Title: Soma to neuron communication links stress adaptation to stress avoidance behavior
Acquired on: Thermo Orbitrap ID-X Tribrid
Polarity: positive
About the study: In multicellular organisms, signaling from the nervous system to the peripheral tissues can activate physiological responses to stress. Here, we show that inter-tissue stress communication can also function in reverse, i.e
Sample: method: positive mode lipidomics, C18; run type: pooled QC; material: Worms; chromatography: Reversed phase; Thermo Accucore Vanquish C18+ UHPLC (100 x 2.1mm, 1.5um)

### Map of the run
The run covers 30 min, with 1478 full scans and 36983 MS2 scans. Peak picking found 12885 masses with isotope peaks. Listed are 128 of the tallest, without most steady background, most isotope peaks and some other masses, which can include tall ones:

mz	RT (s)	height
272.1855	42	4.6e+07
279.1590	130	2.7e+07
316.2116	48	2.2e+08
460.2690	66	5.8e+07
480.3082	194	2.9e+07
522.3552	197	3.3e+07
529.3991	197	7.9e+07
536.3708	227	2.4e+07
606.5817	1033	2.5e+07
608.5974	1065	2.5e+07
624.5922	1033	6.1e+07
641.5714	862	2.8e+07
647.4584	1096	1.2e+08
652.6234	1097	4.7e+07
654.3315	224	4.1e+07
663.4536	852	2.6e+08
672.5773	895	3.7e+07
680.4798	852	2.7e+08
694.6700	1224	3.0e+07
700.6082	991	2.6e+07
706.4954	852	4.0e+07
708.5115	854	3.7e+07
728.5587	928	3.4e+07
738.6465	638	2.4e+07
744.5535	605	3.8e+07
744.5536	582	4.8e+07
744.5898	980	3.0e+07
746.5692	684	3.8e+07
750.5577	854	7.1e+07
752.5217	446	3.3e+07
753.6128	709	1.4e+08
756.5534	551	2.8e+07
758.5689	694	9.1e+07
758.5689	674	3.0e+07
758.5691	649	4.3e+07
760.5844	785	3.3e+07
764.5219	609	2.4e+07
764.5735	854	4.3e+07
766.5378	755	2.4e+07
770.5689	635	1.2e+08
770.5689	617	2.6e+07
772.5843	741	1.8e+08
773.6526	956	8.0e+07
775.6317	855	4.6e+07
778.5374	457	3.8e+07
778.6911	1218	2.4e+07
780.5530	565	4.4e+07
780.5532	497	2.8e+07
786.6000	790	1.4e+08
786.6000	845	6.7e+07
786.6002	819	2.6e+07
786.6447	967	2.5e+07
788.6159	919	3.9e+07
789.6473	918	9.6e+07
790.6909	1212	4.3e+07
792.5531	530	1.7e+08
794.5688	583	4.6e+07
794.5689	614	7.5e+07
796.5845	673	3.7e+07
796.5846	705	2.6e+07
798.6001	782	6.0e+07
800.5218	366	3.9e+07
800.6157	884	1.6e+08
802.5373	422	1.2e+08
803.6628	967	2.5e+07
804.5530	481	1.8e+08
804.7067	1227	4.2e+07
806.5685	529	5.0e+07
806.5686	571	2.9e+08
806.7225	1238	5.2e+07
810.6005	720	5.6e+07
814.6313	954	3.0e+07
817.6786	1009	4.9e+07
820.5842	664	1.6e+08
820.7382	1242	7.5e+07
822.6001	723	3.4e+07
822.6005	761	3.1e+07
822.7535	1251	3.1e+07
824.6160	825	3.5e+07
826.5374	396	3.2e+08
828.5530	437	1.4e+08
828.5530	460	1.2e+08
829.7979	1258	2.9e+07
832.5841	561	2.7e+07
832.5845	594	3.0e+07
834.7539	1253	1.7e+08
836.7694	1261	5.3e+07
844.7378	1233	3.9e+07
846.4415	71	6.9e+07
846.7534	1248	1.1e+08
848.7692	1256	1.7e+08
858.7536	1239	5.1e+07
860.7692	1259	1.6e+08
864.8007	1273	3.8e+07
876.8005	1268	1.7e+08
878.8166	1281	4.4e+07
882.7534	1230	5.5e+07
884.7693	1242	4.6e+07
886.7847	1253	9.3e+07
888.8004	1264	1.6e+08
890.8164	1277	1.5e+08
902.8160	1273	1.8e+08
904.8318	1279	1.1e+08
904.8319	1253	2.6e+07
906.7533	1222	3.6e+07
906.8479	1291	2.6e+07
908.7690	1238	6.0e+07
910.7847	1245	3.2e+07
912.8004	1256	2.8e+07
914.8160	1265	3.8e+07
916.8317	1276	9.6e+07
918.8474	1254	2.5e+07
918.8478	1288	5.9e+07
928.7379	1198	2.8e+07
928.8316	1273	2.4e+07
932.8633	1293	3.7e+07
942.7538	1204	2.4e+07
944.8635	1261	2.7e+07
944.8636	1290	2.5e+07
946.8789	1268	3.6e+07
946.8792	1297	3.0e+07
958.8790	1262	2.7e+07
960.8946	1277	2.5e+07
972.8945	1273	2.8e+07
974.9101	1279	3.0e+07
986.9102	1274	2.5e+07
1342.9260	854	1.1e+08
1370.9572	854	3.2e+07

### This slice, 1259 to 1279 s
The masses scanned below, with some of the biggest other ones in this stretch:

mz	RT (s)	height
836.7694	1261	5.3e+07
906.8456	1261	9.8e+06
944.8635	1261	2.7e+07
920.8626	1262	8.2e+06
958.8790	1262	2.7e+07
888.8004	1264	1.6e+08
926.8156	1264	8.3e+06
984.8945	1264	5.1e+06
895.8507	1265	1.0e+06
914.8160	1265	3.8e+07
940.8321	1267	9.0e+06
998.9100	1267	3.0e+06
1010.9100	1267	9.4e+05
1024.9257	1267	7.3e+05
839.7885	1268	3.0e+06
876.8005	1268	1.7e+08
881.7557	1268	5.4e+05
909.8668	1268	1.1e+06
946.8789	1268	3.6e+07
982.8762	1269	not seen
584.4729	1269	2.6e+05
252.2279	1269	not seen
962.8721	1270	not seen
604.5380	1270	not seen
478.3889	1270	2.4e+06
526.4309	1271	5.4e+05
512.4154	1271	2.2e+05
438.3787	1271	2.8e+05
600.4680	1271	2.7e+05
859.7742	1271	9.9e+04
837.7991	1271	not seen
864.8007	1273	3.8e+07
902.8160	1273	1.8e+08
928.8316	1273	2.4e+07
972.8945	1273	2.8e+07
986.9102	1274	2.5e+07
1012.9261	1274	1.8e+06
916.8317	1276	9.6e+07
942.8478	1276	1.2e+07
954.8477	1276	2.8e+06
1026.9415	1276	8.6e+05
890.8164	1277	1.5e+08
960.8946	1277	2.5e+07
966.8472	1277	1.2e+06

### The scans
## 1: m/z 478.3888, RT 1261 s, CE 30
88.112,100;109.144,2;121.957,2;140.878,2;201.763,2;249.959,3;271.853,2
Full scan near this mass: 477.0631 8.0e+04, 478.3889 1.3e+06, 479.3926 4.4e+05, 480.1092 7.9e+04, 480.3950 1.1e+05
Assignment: Best ion formula, uncertain: C29H52NO4+.
Peak formulas, by exact mass: m/z 88.112 C5H14N+

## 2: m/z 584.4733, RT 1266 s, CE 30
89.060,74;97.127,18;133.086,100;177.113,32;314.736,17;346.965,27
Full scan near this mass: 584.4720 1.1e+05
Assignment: Tentatively CCCCCCCCCCCCCCOCCOCCOCCOCCOCCOCCOCCOCCO or a related isomer (C30H62O9, [M+NH4]+). Class: Organooxygen compounds.
Peak formulas, by exact mass: m/z 177.113 C8H17O4+ | m/z 133.086 C6H13O3+ | m/z 89.060 C4H9O2+

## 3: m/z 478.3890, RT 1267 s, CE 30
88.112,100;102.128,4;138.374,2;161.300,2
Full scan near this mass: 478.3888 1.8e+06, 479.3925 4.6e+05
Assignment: The ion is C29H52NO4+.
Peak formulas, by exact mass: m/z 102.128 C6H16N+ | m/z 88.112 C5H14N+

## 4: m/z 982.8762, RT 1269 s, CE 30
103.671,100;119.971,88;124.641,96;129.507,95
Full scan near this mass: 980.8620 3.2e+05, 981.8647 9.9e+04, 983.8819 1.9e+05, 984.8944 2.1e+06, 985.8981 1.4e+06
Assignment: Best ion formula, uncertain: C63H116NO6+. This scan alone may not settle the call. Some main peaks are unassigned, so the spectrum may be mixed.

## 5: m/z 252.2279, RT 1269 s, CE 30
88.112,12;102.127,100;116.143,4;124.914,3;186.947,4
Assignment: Small ions: 102.127 C6H16N+, 88.112 C5H14N+.

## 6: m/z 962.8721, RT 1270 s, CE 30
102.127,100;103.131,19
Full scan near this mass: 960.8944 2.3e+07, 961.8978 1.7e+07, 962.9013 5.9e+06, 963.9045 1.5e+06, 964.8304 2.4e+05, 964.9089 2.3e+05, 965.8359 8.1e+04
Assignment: Best ion formula, uncertain: C60H116NO7+. Another ion of the same compound would help confirm this.
Peak formulas, by exact mass: m/z 102.127 C6H16N+

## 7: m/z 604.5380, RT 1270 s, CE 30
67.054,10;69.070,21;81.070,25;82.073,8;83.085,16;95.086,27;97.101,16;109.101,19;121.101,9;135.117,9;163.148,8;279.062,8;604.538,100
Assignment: Best ion formula, uncertain: C39H71O4+.

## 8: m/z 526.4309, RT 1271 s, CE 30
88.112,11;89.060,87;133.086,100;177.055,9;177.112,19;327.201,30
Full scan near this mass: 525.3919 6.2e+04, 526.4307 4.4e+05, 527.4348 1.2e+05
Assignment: Likely formula C27H56O8 ([M+NH4]+, ion C27H60NO8+). Class: Organooxygen compounds.
Chance of each structure for C27H56O8 [M+NH4]+: CCCCCCCCCCCCCOCCOCCOCCOCCOCCOCCOCCO, p=19% | CCCCCCCCCCCC(C)OCCOCCOCCOCCOCCOCCOCCO (in silico), p=10% | none of these, p=71%
Peak formulas, by exact mass: m/z 327.201 C14H31O8+

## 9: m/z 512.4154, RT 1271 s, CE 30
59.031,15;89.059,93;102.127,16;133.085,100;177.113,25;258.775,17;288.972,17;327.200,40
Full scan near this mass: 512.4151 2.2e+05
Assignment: Likely formula C26H54O8 ([M+NH4]+, ion C26H58NO8+). Class: Organooxygen compounds.
Peak formulas, by exact mass: m/z 327.200 C14H31O8+ | m/z 133.085 C6H13O3+ | m/z 89.059 C4H9O2+

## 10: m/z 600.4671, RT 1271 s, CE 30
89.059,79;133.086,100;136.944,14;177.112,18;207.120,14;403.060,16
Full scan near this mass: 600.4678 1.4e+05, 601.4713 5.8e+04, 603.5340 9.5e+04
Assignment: [M+NH4]+ of C30H62O10; probably Polidocanol, CCCCCCCCCCCCOCCOCCOCCOCCOCCOCCOCCOCCOCCO or a near isomer.
Peak formulas, by exact mass: m/z 177.112 C8H17O4+ | m/z 133.086 C6H13O3+ | m/z 89.059 C4H9O2+

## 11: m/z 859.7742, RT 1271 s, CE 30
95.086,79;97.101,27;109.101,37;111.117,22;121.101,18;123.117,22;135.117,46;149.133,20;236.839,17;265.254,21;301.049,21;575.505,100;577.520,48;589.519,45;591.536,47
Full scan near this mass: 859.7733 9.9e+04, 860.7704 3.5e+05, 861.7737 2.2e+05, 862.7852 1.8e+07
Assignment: Small ions: 123.117 C9H15+, 121.101 C9H13+, 111.117 C8H15+, 109.101 C8H13+, 97.101 C7H13+, 95.086 C7H11+.

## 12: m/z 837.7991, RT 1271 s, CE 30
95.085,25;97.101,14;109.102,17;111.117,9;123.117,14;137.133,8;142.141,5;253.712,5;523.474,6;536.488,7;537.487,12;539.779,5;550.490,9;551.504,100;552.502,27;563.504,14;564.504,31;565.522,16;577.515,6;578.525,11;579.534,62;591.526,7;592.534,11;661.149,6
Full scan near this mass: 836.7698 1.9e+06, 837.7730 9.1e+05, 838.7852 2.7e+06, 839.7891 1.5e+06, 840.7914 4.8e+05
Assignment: Small ions: 137.133 C10H17+, 123.117 C9H15+, 111.117 C8H15+, 97.101 C7H13+, 95.085 C7H11+.

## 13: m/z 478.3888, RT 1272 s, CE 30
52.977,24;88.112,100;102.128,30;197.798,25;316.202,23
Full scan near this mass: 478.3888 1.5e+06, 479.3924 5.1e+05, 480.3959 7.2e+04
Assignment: The ion is C29H52NO4+.
Peak formulas, by exact mass: m/z 102.128 C6H16N+ | m/z 88.112 C5H14N+

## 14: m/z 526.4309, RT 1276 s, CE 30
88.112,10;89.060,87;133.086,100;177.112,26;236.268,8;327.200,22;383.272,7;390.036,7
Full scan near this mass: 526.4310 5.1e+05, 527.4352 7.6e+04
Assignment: Likely formula C27H56O8 ([M+NH4]+, ion C27H60NO8+). Class: Organooxygen compounds.
Chance of each structure for C27H56O8 [M+NH4]+: CCCCCCCCCCCCCOCCOCCOCCOCCOCCOCCOCCO, p=19% | CCCCCCCCCCCC(C)OCCOCCOCCOCCOCCOCCOCCO (in silico), p=10% | none of these, p=71%
Peak formulas, by exact mass: m/z 327.200 C14H31O8+

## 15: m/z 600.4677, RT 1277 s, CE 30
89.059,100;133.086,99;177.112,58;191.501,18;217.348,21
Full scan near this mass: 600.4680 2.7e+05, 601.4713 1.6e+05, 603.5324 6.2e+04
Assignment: [M+NH4]+ of C30H62O10; probably Polidocanol, CCCCCCCCCCCCOCCOCCOCCOCCOCCOCCOCCOCCOCCO or a near isomer. Class: Organooxygen compounds.
Peak formulas, by exact mass: m/z 177.112 C8H17O4+ | m/z 133.086 C6H13O3+ | m/z 89.059 C4H9O2+

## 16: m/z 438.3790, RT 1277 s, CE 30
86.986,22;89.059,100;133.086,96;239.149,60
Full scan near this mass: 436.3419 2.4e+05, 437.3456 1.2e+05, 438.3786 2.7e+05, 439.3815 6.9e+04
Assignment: The ion is C23H52NO6+.
Chance of each structure for C23H48O6 [M+NH4]+: 2-[2-[2-[2-(2-tridecoxyethoxy)ethoxy]ethoxy]ethoxy]ethanol, CCCCCCCCCCCCCOCCOCCOCCOCCOCCO, p=18% | none of these, p=82%
Peak formulas, by exact mass: m/z 239.149 C10H23O6+

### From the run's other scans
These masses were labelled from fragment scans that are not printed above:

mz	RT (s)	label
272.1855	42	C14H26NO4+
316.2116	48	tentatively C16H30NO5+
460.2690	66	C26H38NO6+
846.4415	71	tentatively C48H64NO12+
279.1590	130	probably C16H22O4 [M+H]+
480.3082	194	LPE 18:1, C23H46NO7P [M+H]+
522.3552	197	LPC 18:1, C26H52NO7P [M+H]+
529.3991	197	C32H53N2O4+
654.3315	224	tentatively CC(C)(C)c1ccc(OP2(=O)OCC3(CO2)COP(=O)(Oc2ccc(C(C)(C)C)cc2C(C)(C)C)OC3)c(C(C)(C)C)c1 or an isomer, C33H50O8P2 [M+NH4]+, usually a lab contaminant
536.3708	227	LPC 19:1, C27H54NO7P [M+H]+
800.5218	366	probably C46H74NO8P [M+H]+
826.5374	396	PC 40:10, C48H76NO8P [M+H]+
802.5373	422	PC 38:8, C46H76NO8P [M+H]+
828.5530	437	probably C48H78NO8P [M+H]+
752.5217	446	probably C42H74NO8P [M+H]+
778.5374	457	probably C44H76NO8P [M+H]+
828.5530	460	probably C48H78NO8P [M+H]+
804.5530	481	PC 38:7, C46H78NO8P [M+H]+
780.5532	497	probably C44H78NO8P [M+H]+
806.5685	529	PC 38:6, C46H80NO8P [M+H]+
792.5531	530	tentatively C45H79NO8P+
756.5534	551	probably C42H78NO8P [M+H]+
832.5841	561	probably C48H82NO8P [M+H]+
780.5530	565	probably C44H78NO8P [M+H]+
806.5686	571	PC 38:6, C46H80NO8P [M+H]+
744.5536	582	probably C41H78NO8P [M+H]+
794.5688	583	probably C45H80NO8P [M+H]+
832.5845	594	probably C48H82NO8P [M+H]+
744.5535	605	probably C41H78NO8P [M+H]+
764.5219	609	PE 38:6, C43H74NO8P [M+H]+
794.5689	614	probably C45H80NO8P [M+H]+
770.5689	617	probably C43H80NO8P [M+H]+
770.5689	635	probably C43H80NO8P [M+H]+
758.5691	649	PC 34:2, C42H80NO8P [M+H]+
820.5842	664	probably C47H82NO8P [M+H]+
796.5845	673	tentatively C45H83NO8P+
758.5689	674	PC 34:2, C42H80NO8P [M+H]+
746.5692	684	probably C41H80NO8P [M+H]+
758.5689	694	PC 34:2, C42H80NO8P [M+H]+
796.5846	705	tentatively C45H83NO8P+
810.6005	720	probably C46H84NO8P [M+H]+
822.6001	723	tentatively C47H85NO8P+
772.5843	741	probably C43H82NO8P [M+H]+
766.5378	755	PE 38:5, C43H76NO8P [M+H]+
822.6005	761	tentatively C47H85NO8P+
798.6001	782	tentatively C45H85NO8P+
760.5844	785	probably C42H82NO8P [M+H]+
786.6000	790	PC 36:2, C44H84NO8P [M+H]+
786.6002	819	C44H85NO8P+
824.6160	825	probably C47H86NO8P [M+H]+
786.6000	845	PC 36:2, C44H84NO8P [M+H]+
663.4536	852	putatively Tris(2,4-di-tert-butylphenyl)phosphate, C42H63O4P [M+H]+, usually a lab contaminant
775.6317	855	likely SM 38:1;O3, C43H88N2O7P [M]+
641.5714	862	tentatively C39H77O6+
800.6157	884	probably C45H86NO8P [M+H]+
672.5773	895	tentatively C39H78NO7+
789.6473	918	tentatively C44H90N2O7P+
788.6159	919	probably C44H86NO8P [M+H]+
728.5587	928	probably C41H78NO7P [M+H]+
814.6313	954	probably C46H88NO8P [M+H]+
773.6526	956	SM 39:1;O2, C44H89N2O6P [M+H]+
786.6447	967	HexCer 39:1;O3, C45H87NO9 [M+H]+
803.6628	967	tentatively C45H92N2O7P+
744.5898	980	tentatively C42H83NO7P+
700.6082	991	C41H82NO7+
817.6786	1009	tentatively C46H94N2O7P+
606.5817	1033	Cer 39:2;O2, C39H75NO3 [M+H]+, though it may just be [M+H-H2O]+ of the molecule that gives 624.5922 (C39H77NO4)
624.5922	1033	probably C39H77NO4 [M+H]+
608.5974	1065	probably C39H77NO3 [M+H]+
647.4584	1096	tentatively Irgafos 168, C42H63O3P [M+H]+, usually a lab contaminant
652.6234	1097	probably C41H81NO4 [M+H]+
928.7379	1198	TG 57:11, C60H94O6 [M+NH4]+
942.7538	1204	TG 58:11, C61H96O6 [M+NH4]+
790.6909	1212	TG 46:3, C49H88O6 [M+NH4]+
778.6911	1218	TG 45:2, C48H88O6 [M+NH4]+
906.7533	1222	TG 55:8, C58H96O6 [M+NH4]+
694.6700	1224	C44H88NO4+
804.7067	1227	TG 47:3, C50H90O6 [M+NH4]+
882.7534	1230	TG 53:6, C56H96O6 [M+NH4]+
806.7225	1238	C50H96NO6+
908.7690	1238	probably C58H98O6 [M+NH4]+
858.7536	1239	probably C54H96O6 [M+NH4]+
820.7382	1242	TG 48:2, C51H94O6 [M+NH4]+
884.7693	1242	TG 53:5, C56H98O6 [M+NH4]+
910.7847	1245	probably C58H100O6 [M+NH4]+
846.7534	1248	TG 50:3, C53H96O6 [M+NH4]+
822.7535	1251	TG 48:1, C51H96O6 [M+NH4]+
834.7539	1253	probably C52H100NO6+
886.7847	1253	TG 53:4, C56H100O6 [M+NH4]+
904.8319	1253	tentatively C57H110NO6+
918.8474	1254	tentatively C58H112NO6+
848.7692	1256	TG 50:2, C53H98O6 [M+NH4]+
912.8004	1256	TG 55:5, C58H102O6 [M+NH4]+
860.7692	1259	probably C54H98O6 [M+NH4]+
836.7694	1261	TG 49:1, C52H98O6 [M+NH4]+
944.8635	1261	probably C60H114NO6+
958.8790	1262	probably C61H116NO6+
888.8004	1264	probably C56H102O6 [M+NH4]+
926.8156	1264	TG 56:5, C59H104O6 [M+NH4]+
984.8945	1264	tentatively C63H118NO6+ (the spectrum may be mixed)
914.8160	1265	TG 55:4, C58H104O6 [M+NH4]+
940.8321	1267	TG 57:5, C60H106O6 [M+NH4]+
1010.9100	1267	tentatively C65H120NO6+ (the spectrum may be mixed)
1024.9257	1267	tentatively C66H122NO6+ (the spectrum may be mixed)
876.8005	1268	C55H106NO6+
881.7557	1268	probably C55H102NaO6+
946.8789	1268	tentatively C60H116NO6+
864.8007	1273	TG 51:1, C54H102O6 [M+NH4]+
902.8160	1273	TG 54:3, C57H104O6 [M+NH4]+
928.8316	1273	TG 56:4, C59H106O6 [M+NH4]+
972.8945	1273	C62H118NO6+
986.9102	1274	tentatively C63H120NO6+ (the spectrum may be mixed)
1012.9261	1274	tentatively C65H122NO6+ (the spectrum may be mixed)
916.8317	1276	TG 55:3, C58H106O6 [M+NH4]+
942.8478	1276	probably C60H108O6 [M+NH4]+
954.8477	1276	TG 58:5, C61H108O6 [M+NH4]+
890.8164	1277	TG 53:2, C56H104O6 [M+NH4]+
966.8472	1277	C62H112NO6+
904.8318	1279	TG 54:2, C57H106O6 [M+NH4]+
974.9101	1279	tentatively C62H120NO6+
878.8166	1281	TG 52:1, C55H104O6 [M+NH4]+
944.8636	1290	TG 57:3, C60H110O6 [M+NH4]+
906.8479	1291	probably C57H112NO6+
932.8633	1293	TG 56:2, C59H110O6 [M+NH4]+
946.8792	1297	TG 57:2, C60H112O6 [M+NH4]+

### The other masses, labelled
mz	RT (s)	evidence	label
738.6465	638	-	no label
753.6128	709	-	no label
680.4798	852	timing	probably [M+NH4]+ of the molecule that gives 663.4536 (putatively Tris(2,4-di-tert-butylphenyl)phosphate), usually a lab contaminant
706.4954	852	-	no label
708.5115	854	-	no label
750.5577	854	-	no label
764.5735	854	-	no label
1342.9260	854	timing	probably [2M+NH4]+ of the molecule that gives 663.4536 (putatively Tris(2,4-di-tert-butylphenyl)phosphate), usually a lab contaminant
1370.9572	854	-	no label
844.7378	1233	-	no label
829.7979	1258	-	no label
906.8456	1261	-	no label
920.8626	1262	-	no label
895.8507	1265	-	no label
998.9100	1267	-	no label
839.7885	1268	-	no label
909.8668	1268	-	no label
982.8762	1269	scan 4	tentatively C63H116NO6+ (the spectrum may be mixed) (not in the survey scan, so doubtful)
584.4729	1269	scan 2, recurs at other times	tentatively CCCCCCCCCCCCCCOCCOCCOCCOCCOCCOCCOCCOCCO or an isomer, C30H62O9 [M+NH4]+, usually a lab contaminant (perhaps background, or a peak's tail)
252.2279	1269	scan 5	no label
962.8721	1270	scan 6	tentatively C60H116NO7+ (not in the survey scan, so doubtful)
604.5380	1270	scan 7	perhaps an isotope peak of C39H71O4+ (not in the survey scan, so doubtful)
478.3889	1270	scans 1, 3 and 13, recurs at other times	tentatively C29H52NO4+ (perhaps background, or a peak's tail)
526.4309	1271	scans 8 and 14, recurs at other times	probably C27H56O8 [M+NH4]+ (perhaps background, or a peak's tail)
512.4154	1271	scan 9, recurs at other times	probably C26H54O8 [M+NH4]+ (perhaps background, or a peak's tail)
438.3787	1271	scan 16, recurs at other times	C23H52NO6+ (perhaps background, or a peak's tail)
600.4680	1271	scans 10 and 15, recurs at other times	likely Polidocanol or an isomer, C30H62O10 [M+NH4]+, usually a lab contaminant (perhaps background, or a peak's tail)
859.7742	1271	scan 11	no label
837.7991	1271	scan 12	no label
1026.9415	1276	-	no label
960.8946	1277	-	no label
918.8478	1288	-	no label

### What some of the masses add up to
- At 852 s, 3 masses probably come from one molecule, putatively Tris(2,4-di-tert-butylphenyl)phosphate (C42H63O4P), usually a lab contaminant: 663.4536 [M+H]+, 680.4798 [M+NH4]+ and 1342.9260 [2M+NH4]+.